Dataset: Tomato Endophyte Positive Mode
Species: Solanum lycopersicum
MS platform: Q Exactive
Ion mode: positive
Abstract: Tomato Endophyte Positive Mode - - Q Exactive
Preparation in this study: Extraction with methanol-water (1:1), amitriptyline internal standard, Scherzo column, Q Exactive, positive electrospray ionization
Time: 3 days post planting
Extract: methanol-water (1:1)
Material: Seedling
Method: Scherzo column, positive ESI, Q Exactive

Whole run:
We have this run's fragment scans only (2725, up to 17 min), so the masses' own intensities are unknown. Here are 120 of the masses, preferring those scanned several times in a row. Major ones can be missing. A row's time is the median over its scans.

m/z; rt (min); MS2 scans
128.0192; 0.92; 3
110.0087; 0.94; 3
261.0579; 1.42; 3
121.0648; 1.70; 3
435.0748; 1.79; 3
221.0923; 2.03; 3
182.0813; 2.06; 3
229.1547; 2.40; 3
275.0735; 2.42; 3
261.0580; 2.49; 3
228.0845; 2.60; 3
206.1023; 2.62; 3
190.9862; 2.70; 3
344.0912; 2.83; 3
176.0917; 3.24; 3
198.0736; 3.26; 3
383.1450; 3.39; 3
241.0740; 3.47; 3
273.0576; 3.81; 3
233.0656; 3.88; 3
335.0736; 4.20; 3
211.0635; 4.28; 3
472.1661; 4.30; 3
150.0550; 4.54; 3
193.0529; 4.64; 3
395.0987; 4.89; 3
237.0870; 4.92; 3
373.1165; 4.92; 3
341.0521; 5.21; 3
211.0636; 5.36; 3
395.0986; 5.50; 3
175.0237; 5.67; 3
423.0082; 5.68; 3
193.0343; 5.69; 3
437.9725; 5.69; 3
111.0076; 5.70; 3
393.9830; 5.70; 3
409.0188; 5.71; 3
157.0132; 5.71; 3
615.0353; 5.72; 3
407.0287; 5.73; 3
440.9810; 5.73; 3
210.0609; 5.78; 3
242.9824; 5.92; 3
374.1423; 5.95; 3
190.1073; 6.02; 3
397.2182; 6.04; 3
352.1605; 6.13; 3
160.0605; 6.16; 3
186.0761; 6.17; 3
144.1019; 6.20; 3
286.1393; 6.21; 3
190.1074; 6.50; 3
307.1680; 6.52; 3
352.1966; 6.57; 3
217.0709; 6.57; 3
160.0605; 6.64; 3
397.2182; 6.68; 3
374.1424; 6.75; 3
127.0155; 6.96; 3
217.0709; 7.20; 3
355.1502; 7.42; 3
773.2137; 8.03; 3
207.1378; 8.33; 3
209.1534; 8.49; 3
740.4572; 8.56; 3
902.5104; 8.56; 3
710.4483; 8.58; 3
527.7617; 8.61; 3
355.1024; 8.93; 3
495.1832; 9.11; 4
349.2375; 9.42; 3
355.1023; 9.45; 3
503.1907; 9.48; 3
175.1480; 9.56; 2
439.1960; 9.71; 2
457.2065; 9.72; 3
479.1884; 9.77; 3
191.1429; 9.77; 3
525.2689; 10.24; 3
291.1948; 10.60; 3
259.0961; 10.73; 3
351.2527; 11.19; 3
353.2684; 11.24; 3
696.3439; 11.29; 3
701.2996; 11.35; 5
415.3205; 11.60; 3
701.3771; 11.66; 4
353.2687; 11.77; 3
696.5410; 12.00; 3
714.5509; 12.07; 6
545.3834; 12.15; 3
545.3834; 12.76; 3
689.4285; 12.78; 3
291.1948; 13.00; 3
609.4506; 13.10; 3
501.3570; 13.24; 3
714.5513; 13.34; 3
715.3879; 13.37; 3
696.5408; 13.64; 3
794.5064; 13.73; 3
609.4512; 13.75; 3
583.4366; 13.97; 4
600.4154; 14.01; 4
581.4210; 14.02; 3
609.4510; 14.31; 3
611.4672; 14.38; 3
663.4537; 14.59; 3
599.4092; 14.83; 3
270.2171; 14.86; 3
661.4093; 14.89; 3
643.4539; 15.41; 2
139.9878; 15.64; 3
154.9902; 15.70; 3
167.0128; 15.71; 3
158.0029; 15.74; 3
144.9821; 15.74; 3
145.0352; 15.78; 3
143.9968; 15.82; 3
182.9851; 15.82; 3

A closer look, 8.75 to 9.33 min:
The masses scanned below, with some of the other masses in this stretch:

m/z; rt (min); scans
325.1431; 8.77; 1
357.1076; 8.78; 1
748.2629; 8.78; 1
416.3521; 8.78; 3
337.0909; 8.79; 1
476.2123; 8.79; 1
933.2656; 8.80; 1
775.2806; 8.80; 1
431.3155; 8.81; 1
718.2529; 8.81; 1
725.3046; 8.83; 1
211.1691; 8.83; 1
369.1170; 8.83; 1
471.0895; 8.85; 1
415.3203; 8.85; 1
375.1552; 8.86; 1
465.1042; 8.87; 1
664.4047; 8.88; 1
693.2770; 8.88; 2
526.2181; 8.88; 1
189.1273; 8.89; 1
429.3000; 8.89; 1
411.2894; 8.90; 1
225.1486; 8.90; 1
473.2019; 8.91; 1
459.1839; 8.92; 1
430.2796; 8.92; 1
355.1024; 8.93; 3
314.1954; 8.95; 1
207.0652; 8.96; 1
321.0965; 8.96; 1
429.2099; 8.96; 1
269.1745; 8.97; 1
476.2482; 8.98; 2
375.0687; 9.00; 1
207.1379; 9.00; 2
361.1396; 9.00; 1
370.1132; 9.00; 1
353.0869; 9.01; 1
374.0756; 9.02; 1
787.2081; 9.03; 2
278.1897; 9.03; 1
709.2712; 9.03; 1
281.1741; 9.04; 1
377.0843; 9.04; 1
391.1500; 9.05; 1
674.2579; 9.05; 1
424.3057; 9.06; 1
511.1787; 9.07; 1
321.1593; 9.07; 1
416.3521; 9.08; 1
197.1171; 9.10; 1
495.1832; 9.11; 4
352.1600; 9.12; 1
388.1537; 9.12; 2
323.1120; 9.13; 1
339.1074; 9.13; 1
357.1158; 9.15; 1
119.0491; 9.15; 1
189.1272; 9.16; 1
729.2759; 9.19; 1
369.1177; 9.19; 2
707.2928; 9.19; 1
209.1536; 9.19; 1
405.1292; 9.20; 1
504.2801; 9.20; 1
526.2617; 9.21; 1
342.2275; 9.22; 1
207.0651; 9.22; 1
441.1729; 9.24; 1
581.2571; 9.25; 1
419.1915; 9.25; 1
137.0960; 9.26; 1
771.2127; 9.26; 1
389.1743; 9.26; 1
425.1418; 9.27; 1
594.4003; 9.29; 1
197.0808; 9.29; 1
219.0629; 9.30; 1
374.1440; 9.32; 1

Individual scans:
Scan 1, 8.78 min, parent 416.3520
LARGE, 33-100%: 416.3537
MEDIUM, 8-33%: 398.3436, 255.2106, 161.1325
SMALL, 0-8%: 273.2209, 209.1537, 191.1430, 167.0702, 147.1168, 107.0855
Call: [M+H]+ of C27H45NO2. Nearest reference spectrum Tomatidine, CC1CCC2(NC1)OC1CC3C4CCC5CC(O)CCC5(C)C4CCC3(C)C1C2C; the fit is partial, so an isomer is as likely. Class: Lipids and lipid-like molecules / Steroids and steroid derivatives.
Assigned peaks: 107.0855 C8H11+ | 147.1168 C11H15+ | 161.1325 C12H17+ | 255.2106 C19H27+ | 273.2209 C19H29O+ | 398.3436 C27H44NO+ (loss of H2O) | 416.3537 precursor

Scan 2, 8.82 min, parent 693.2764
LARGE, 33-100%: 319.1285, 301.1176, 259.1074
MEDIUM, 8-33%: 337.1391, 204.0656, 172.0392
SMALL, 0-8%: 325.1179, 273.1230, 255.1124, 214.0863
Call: Ion C35H41N4O11+, likely [M+H]+ of C35H40N4O11; structure open.
Assigned peaks: 172.0392 C10H6NO2+ | 204.0656 C11H10NO3+ | 214.0863 C13H12NO2+ | 255.1124 C15H15N2O2+ | 259.1074 C14H15N2O3+ | 273.1230 C15H17N2O3+ | 301.1176 C16H17N2O4+ | 319.1285 C16H19N2O5+ | 325.1179 C18H17N2O4+ | 337.1391 C16H21N2O6+

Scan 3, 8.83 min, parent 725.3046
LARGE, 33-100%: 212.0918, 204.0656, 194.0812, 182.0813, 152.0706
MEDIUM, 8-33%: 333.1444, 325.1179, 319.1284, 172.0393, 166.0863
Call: Fragments with one fitting formula: 152.0706 C8H10NO2+.

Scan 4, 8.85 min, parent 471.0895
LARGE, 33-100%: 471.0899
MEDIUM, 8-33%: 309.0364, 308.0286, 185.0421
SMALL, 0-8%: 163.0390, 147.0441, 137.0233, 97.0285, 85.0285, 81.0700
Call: Likely Kaempferol-3-O-glucoside, O=c1c(OC2OC(CO)C(O)C(O)C2O)c(-c2ccc(O)cc2)oc2cc(O)cc(O)c12 or a close isomer (C21H20O11, [M+Na]+). Likely class: Flavonoids.
Assigned peaks: 81.0700 C6H9+ | 85.0285 C4H5O2+ | 97.0285 C5H5O2+ | 137.0233 C7H5O3+ | 147.0441 C9H7O2+ | 163.0390 C9H7O3+ | 185.0421 C6H10NaO5+ | 308.0286 C15H9NaO6+• | 309.0364 C15H10NaO6+ | 471.0899 precursor

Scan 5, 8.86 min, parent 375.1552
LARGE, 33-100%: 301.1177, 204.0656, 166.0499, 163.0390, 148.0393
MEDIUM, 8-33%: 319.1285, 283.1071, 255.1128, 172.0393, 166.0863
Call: Ion C19H23N2O6+, likely [M+H]+ of C19H22N2O6; structure open.
Assigned peaks: 148.0393 C8H6NO2+ | 163.0390 C9H7O3+ | 166.0499 C8H8NO3+ | 166.0863 C9H12NO2+ | 172.0393 C10H6NO2+ | 204.0656 C11H10NO3+ | 255.1128 C15H15N2O2+ | 283.1071 C16H15N2O3+ (loss of C3H8O3) | 301.1177 C16H17N2O4+ (loss of C3H6O2) | 319.1285 C16H19N2O5+ (loss of C3H4O)

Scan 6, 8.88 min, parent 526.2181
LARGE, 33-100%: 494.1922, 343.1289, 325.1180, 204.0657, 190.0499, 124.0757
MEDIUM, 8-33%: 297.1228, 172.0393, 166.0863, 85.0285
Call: Ion C27H32N3O8+, likely [M+H]+ of C27H31N3O8; structure open.
Assigned peaks: 85.0285 C4H5O2+ | 124.0757 C7H10NO+ | 166.0863 C9H12NO2+ | 172.0393 C10H6NO2+ | 190.0499 C10H8NO3+ | 204.0657 C11H10NO3+ | 297.1228 C17H17N2O3+ | 325.1180 C18H17N2O4+ | 343.1289 C18H19N2O5+ | 494.1922 C26H28N3O7+ (loss of CH4O)

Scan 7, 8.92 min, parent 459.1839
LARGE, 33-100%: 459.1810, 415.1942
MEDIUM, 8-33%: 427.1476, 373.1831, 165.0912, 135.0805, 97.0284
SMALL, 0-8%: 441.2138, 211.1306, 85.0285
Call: Ion C19H32NaO11+, likely [M+Na]+ of C19H32O11; structure open. A better scan would help confirm this.
Assigned peaks: 85.0285 C4H5O2+ | 97.0284 C5H5O2+ | 135.0805 C9H11O+ | 165.0912 C10H13O2+ | 211.1306 C10H20NaO3+ | 373.1831 C16H30NaO8+ (loss of C3H2O3) | 415.1942 C18H32NaO9+ (loss of CO2) | 459.1810 precursor

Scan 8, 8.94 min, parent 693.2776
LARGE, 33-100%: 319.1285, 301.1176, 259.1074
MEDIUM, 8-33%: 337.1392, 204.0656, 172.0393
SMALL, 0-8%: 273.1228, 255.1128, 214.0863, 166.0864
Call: Ion C35H41N4O11+, likely [M+H]+ of C35H40N4O11; structure open.
Assigned peaks: 166.0864 C9H12NO2+ | 172.0393 C10H6NO2+ | 204.0656 C11H10NO3+ | 214.0863 C13H12NO2+ | 255.1128 C15H15N2O2+ | 259.1074 C14H15N2O3+ | 273.1228 C15H17N2O3+ | 301.1176 C16H17N2O4+ | 319.1285 C16H19N2O5+ | 337.1392 C16H21N2O6+

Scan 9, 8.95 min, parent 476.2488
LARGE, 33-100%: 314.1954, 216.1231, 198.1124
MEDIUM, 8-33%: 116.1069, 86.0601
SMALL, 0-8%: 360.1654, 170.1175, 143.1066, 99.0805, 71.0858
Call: Best ion formula, uncertain: C22H38NO10+.
Assigned peaks: 71.0858 C5H11+ | 86.0601 C4H8NO+ | 99.0805 C6H11O+ | 116.1069 C6H14NO+ | 143.1066 C8H15O2+ | 170.1175 C9H16NO2+ | 198.1124 C10H16NO3+ | 216.1231 C10H18NO4+ | 314.1954 C16H28NO5+ | 360.1654 C16H26NO8+

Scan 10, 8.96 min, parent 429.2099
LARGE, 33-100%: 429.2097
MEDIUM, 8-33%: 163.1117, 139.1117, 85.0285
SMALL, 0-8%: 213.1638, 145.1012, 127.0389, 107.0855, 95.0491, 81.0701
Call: Best ion formula, uncertain: C21H33O9+. A better scan would help confirm this.
Assigned peaks: 81.0701 C6H9+ | 85.0285 C4H5O2+ | 95.0491 C6H7O+ | 107.0855 C8H11+ | 127.0389 C6H7O3+ | 139.1117 C9H15O+ | 145.1012 C11H13+ | 163.1117 C11H15O+ | 213.1638 C16H21+ | 429.2097 precursor

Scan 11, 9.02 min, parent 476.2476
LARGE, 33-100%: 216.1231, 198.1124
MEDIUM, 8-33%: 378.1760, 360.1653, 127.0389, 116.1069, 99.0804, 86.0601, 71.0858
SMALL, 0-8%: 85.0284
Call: Best ion formula, uncertain: C22H38NO10+.
Assigned peaks: 71.0858 C5H11+ | 85.0284 C4H5O2+ | 86.0601 C4H8NO+ | 99.0804 C6H11O+ | 116.1069 C6H14NO+ | 127.0389 C6H7O3+ | 198.1124 C10H16NO3+ | 216.1231 C10H18NO4+ | 360.1653 C16H26NO8+ | 378.1760 C16H28NO9+ (loss of C6H10O)

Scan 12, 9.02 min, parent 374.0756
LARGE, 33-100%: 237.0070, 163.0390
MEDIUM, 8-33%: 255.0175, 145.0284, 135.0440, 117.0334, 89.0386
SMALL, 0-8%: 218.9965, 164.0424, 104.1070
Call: Fragments with one fitting formula: 89.0386 C7H5+.

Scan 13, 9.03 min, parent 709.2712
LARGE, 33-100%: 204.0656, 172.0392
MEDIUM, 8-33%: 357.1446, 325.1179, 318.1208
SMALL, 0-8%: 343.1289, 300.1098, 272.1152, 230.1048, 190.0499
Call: Best ion formula, uncertain: C35H41N4O12+.
Candidates for C35H40N4O12 [M+H]+, with the chance of each: 0.12 COC(=O)C1C(=O)c2c([nH]c(Cc3[nH]c(C=O)c(C)c3CCO)c2C)C1c1[nH]c(CC2NC(=O)C(C(O)CO)=C2C(=O)O)c(C)c1CCC(=O)O (in silico) | 0.88 something else
Assigned peaks: 172.0392 C10H6NO2+ | 190.0499 C10H8NO3+ | 204.0656 C11H10NO3+ | 325.1179 C18H17N2O4+ | 357.1446 C19H21N2O5+

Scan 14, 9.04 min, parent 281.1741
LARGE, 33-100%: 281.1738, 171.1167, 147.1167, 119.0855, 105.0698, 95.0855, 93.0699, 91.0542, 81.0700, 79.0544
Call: The ion is C16H25O4+.
Assigned peaks: 79.0544 C6H7+ | 81.0700 C6H9+ | 91.0542 C7H7+ | 93.0699 C7H9+ | 95.0855 C7H11+ | 105.0698 C8H9+ | 119.0855 C9H11+ | 147.1167 C11H15+ | 171.1167 C13H15+ | 281.1738 precursor

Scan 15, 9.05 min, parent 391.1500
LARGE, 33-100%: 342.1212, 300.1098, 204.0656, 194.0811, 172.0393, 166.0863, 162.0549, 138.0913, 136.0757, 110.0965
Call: Ranked ion formulas (unconfirmed): C19H23N2O7+ 0.72. Top candidate: [M+H]+ of C19H22N2O7. If C19H23N2O7+: fragment formulas: 204.0656 C11H10NO3+, 194.0811 C10H12NO3+, 172.0393 C10H6NO2+, 166.0863 C9H12NO2+, 162.0549 C9H8NO2+, 138.0913 C8H12NO+, 136.0757 C8H10NO+, 110.0965 C7H12N+.

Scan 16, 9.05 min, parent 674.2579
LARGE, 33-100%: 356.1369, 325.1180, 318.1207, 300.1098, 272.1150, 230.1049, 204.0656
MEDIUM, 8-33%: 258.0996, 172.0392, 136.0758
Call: Fragments with one fitting formula: 136.0758 C8H10NO+.

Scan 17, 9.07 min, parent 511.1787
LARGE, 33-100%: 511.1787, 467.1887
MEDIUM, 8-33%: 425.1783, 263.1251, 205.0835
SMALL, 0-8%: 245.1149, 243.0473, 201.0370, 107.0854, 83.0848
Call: Ion C22H32NaO12+, likely [M+Na]+ of C22H32O12; structure open.
Assigned peaks: 83.0848 C6H11+ | 107.0854 C8H11+ | 201.0370 C6H10NaO6+ | 205.0835 C10H14NaO3+ | 243.0473 C8H12NaO7+ | 245.1149 C13H18NaO3+ | 263.1251 C13H20NaO4+ | 425.1783 C19H30NaO9+ (loss of C3H2O3) | 467.1887 C21H32NaO10+ (loss of CO2) | 511.1787 precursor

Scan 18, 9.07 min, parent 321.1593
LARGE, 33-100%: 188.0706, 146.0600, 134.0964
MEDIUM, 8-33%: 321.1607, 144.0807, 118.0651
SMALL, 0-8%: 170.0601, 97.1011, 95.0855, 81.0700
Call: The ion is C20H21N2O2+.
Assigned peaks: 81.0700 C6H9+ | 97.1011 C7H13+ | 118.0651 C8H8N+ | 134.0964 C9H12N+ | 144.0807 C10H10N+ | 146.0600 C9H8NO+ | 170.0601 C11H8NO+ | 188.0706 C11H10NO2+ | 321.1607 precursor

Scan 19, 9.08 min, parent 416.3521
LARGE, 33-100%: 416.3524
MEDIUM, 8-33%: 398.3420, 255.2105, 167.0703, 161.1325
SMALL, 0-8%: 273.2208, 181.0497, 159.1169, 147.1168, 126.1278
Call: [M+H]+ of C27H45NO2, probably Tomatidine, CC1CCC2(NC1)OC1CC3C4CCC5CC(O)CCC5(C)C4CCC3(C)C1C2C. Likely class: Steroids and steroid derivatives.
Candidates for C27H45NO2 [M+H]+, with the chance of each: 0.82 Tomatidine, CC1CCC2(NC1)OC1CC3C4CCC5CC(O)CCC5(C)C4CCC3(C)C1C2C | 0.18 something else
Assigned peaks: 126.1278 C8H16N+ | 147.1168 C11H15+ | 159.1169 C12H15+ | 161.1325 C12H17+ | 255.2105 C19H27+ | 273.2208 C19H29O+ | 398.3420 C27H44NO+ (loss of H2O) | 416.3524 precursor

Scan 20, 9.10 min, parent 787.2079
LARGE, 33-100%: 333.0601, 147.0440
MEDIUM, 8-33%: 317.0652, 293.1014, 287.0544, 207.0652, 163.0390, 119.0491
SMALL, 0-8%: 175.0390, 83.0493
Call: Ion C37H39O19+, likely [M+H]+ of C37H38O19; structure open.
Assigned peaks: 83.0493 C5H7O+ | 119.0491 C8H7O+ | 147.0440 C9H7O2+ | 163.0390 C9H7O3+ | 175.0390 C10H7O3+ | 207.0652 C11H11O4+ | 287.0544 C15H11O6+ | 293.1014 C15H17O6+ | 317.0652 C16H13O7+ | 333.0601 C16H13O8+

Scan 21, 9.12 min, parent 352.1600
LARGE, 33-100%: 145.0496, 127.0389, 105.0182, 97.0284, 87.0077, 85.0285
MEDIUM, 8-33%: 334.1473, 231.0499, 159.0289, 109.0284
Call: Ion C14H26NO9+, likely [M+NH4]+ of C14H22O9; structure open.
Assigned peaks: 85.0285 C4H5O2+ | 87.0077 C3H3O3+ | 97.0284 C5H5O2+ | 105.0182 C3H5O4+ | 109.0284 C6H5O2+ | 127.0389 C6H7O3+ | 145.0496 C6H9O4+ | 159.0289 C6H7O5+

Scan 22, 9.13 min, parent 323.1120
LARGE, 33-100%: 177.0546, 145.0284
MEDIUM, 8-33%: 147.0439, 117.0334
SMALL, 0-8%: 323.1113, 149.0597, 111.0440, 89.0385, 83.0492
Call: The ion is C16H19O7+.
Assigned peaks: 83.0492 C5H7O+ | 111.0440 C6H7O2+ | 117.0334 C8H5O+ | 145.0284 C9H5O2+ | 147.0439 C9H7O2+ | 149.0597 C9H9O2+ | 177.0546 C10H9O3+ | 323.1113 precursor

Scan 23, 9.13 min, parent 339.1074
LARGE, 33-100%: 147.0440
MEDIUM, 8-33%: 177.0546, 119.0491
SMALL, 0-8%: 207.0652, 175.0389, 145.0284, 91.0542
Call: The ion is C16H19O8+.
Assigned peaks: 91.0542 C7H7+ | 119.0491 C8H7O+ | 145.0284 C9H5O2+ | 147.0440 C9H7O2+ | 175.0389 C10H7O3+ | 177.0546 C10H9O3+ | 207.0652 C11H11O4+

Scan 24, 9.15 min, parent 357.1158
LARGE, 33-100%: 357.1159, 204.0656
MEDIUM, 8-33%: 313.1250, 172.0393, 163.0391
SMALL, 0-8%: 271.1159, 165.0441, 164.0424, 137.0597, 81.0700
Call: Appears at about the same time as scan 21, and the two masses fit one molecule, C14H22O9, as [M+NH4]+ there and [M+Na]+ here. So this ion is probably C14H22NaO9+.

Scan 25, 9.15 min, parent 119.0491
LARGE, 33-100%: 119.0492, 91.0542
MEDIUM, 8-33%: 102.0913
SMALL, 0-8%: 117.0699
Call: The ion is C8H7O+.
Assigned peaks: 91.0542 C7H7+ (loss of CO) | 119.0492 precursor

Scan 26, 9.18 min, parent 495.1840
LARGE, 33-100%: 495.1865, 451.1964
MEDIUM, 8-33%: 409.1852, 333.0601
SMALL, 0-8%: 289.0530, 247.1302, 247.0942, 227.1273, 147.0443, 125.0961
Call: The ion is C22H32NaO11+. A better scan would help confirm this.

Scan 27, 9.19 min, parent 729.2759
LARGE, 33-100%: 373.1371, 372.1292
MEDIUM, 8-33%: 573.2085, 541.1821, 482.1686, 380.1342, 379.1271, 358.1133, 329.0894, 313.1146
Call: Ion C36H42N4NaO11+, likely [M+Na]+ of C36H42N4O11; structure open. This ion alone may not settle the call.
Assigned peaks: 358.1133 C15H20NO9+ | 372.1292 C16H22NO9+ | 380.1342 C18H22NO8+

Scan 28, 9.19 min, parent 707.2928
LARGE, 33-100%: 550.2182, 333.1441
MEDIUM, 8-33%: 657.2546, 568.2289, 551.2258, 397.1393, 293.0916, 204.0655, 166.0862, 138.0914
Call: Appears at about the same time as scan 27, and the two masses fit one molecule, C36H42N4O11, as [M+Na]+ there and [M+H]+ here. So this ion is probably C36H43N4O11+.
Assigned peaks: 138.0914 C8H12NO+ | 166.0862 C9H12NO2+ | 204.0655 C11H10NO3+ | 293.0916 C17H13N2O3+ | 333.1441 C17H21N2O5+ | 397.1393 C21H21N2O6+ | 550.2182 C29H32N3O8+ | 568.2289 C29H34N3O9+ | 657.2546 C35H37N4O9+

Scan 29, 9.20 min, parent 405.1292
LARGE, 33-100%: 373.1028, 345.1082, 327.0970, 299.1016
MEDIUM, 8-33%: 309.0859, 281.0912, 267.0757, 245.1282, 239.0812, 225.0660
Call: Ion C19H21N2O8+, likely [M+H]+ of C19H20N2O8; structure open.
Assigned peaks: 225.0660 C13H9N2O2+ | 239.0812 C14H11N2O2+ | 245.1282 C14H17N2O2+ | 267.0757 C15H11N2O3+ | 281.0912 C16H13N2O3+ | 299.1016 C16H15N2O4+ | 309.0859 C17H13N2O4+ | 327.0970 C17H15N2O5+ (loss of C2H6O3) | 345.1082 C17H17N2O6+ (loss of C2H4O2) | 373.1028 C18H17N2O7+ (loss of CH4O)

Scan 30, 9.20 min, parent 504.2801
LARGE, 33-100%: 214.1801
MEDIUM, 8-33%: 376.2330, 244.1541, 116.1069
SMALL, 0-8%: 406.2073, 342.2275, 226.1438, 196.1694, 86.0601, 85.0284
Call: Best ion formula, uncertain: C24H42NO10+.
Assigned peaks: 86.0601 C4H8NO+ | 116.1069 C6H14NO+ | 196.1694 C12H22NO+ | 214.1801 C12H24NO2+ | 226.1438 C12H20NO3+ | 244.1541 C12H22NO4+ | 342.2275 C18H32NO5+ | 376.2330 C18H34NO7+

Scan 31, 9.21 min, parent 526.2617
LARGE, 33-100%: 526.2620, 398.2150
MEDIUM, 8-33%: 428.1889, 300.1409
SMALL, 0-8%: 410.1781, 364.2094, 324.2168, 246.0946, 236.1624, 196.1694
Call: Best ion formula, uncertain: C24H41NNaO10+. This ion alone may not settle the call.
Assigned peaks: 236.1624 C12H23NNaO2+ | 300.1409 C12H23NNaO6+ | 398.2150 C18H33NNaO7+ | 410.1781 C18H29NNaO8+ | 428.1889 C18H31NNaO9+ (loss of C6H10O) | 526.2620 precursor

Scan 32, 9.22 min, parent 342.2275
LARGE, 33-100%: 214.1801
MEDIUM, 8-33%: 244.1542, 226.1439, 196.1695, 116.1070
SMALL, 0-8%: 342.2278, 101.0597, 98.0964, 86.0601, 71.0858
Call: Best ion formula, uncertain: C18H32NO5+.
Assigned peaks: 86.0601 C4H8NO+ | 98.0964 C6H12N+ | 101.0597 C5H9O2+ | 116.1070 C6H14NO+ | 196.1695 C12H22NO+ | 214.1801 C12H24NO2+ | 226.1439 C12H20NO3+ | 244.1542 C12H22NO4+ (loss of C6H10O) | 342.2278 precursor

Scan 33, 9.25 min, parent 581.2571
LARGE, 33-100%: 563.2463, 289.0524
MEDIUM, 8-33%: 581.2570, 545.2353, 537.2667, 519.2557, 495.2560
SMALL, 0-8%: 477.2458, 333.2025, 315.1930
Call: Ion C27H42NaO12+, likely [M+Na]+ of C27H42O12; structure open.
Assigned peaks: 289.0524 C9H14NaO9+ | 315.1930 C18H28NaO3+ | 333.2025 C18H30NaO4+ | 477.2458 C24H38NaO8+ | 495.2560 C24H40NaO9+ (loss of C3H2O3) | 519.2557 C26H40NaO9+ (loss of CH2O3) | 537.2667 C26H42NaO10+ (loss of CO2) | 563.2463 C27H40NaO11+ (loss of H2O) | 581.2570 precursor

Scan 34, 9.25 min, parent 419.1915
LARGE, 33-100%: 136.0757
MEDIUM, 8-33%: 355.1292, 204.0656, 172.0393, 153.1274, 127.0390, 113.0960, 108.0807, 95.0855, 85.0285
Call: The ion is C19H31O10+. A better scan would help confirm this. Some main peaks are unassigned, so the spectrum may be mixed.

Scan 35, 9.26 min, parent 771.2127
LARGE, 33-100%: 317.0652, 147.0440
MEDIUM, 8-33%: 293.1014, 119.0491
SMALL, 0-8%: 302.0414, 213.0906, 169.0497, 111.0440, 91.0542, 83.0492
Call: The ion is C37H39O18+. Likely class: Flavonoids.
Assigned peaks: 83.0492 C5H7O+ | 111.0440 C6H7O2+ | 119.0491 C8H7O+ | 147.0440 C9H7O2+ | 293.1014 C15H17O6+ | 317.0652 C16H13O7+

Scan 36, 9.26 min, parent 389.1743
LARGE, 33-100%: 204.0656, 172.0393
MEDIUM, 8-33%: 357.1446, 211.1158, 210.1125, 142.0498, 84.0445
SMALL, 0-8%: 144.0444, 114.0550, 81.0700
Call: Ranked ion formulas (unconfirmed): C17H29N2O6S+ 0.24. Fragments with one fitting formula: 142.0498 C6H8NO3+, 114.0550 C5H8NO2+, 84.0445 C4H6NO+, 81.0700 C6H9+.

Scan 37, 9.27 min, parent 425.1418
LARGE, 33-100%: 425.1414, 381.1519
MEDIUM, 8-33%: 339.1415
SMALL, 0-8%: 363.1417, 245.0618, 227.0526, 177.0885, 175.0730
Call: Ion C18H26NaO10+, likely [M+Na]+ of C18H26O10; structure open.
Assigned peaks: 177.0885 C9H14NaO2+ | 339.1415 C15H24NaO7+ (loss of C3H2O3) | 381.1519 C17H26NaO8+ (loss of CO2) | 425.1414 precursor

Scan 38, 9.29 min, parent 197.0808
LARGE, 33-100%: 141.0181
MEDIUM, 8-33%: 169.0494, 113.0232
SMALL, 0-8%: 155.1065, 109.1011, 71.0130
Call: Ion C10H13O4+, likely [M+H]+ of C10H12O4; structure open. Likely class: Organooxygen compounds.
Candidates for C10H12O4 [M+H]+, with the chance of each: 0.39 CCOC1=CC(=O)C(OCC)=CC1=O | 0.12 2,6-diethoxycyclohexa-2,5-diene-1,4-dione, CCOC1=CC(=O)C=C(OCC)C1=O | 0.07 2,3-diethoxycyclohexa-2,5-diene-1,4-dione, CCOC1=C(OCC)C(=O)C=CC1=O | 0.05 4,5-diethoxycyclohexa-3,5-diene-1,2-dione, CCOC1=CC(=O)C(=O)C=C1OCC | 0.37 something else
Assigned peaks: 71.0130 C3H3O2+ | 113.0232 C5H5O3+ (loss of C5H8O) | 141.0181 C6H5O4+ (loss of C4H8) | 169.0494 C8H9O4+ (loss of C2H4)

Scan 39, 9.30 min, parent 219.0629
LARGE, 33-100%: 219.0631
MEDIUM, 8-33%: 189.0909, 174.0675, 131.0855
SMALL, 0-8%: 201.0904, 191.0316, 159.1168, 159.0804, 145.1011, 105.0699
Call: Comes out with scan 38, and the two masses fit one molecule, C10H12O4, as [M+H]+ there and [M+Na]+ here. The ion is then C10H12NaO4+.

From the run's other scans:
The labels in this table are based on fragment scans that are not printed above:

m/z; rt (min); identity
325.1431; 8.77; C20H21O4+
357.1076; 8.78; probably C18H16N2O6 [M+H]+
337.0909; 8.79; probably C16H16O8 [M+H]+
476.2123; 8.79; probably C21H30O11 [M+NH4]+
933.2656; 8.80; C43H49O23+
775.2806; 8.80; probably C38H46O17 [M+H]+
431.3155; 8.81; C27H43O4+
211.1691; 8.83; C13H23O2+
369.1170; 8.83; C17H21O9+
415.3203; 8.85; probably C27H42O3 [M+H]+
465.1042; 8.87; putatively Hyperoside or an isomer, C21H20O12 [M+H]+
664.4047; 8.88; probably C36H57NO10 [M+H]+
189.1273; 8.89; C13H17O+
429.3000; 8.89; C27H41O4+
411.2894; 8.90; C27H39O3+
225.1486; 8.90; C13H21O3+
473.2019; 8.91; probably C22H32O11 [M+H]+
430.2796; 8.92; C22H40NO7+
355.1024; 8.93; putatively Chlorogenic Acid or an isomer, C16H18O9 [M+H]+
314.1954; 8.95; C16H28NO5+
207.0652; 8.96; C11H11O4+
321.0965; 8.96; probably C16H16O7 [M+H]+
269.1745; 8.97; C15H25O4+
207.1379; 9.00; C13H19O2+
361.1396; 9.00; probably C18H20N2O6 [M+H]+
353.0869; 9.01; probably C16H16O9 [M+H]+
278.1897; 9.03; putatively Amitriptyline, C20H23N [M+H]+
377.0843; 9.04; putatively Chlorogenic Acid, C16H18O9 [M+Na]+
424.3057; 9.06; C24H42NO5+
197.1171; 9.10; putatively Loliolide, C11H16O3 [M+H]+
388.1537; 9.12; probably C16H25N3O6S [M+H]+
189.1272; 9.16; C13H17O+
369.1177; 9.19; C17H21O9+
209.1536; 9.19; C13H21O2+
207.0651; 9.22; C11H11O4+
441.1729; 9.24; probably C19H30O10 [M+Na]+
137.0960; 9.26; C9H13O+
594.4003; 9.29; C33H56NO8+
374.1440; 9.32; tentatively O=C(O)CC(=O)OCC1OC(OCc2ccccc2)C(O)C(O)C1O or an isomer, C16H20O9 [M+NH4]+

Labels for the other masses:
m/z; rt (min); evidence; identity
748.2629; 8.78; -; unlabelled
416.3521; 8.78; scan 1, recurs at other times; tentatively Tomatidine or an isomer, C27H45NO2 [M+H]+ (perhaps background, or a peak's tail)
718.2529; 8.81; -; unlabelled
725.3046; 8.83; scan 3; unlabelled
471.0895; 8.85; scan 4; likely Kaempferol-3-O-glucoside or an isomer, C21H20O11 [M+Na]+
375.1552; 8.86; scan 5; probably C19H22N2O6 [M+H]+
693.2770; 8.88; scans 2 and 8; probably C35H40N4O11 [M+H]+
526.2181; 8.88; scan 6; probably C27H31N3O8 [M+H]+
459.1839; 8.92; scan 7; probably C19H32O11 [M+Na]+
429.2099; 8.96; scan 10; tentatively C21H33O9+
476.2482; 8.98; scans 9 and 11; tentatively C22H38NO10+
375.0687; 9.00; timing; probably [M+Na]+ of the molecule that gives 353.0869 (C16H16O9)
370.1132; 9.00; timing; probably [M+NH4]+ of the molecule that gives 353.0869 (C16H16O9)
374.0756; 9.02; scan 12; unlabelled
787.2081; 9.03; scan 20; probably C37H38O19 [M+H]+
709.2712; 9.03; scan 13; tentatively C35H41N4O12+
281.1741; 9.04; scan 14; C16H25O4+
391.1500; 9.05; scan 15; unlabelled
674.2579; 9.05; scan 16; unlabelled
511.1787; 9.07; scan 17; probably C22H32O12 [M+Na]+
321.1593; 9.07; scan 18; C20H21N2O2+
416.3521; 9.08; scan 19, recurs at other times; likely Tomatidine, C27H45NO2 [M+H]+ (perhaps background, or a peak's tail)
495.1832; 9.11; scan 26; probably C22H32NaO11+
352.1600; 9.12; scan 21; probably C14H22O9 [M+NH4]+
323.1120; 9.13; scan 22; C16H19O7+
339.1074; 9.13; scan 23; C16H19O8+
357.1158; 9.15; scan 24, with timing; probably [M+Na]+ of the molecule that gives 352.1600 (C14H22O9)
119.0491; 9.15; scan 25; C8H7O+
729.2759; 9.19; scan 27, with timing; probably [M+Na]+ of the molecule that gives 707.2928 (C36H42N4O11)
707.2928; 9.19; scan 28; probably C36H42N4O11 [M+H]+
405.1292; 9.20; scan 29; probably C19H20N2O8 [M+H]+
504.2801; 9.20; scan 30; tentatively C24H42NO10+
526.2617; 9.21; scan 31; tentatively C24H41NNaO10+
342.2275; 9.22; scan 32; tentatively C18H32NO5+
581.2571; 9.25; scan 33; probably C27H42O12 [M+Na]+
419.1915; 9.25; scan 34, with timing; probably [M+H]+ of the molecule that gives 441.1729 (C19H30O10)
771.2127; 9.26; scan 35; C37H39O18+
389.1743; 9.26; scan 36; unlabelled
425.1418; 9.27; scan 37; probably C18H26O10 [M+Na]+
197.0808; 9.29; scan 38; probably C10H12O4 [M+H]+
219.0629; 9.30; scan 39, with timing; probably [M+Na]+ of the molecule that gives 197.0808 (C10H12O4)

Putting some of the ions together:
- At 9.01 min, 3 masses probably come from one molecule, C16H16O9: 353.0869 [M+H]+, 375.0687 [M+Na]+ and 370.1132 [M+NH4]+.
- At 9.12 min, 2 masses probably come from one molecule, C14H22O9: 352.1600 [M+NH4]+ and 357.1158 [M+Na]+.
- At 9.19 min, 2 masses probably come from one molecule, C36H42N4O11: 707.2928 [M+H]+ and 729.2759 [M+Na]+.
- At 9.24 min, 2 masses probably come from one molecule, C19H30O10: 441.1729 [M+Na]+ and 419.1915 [M+H]+.
- At 9.29 min, 2 masses probably come from one molecule, C10H12O4: 197.0808 [M+H]+ and 219.0629 [M+Na]+.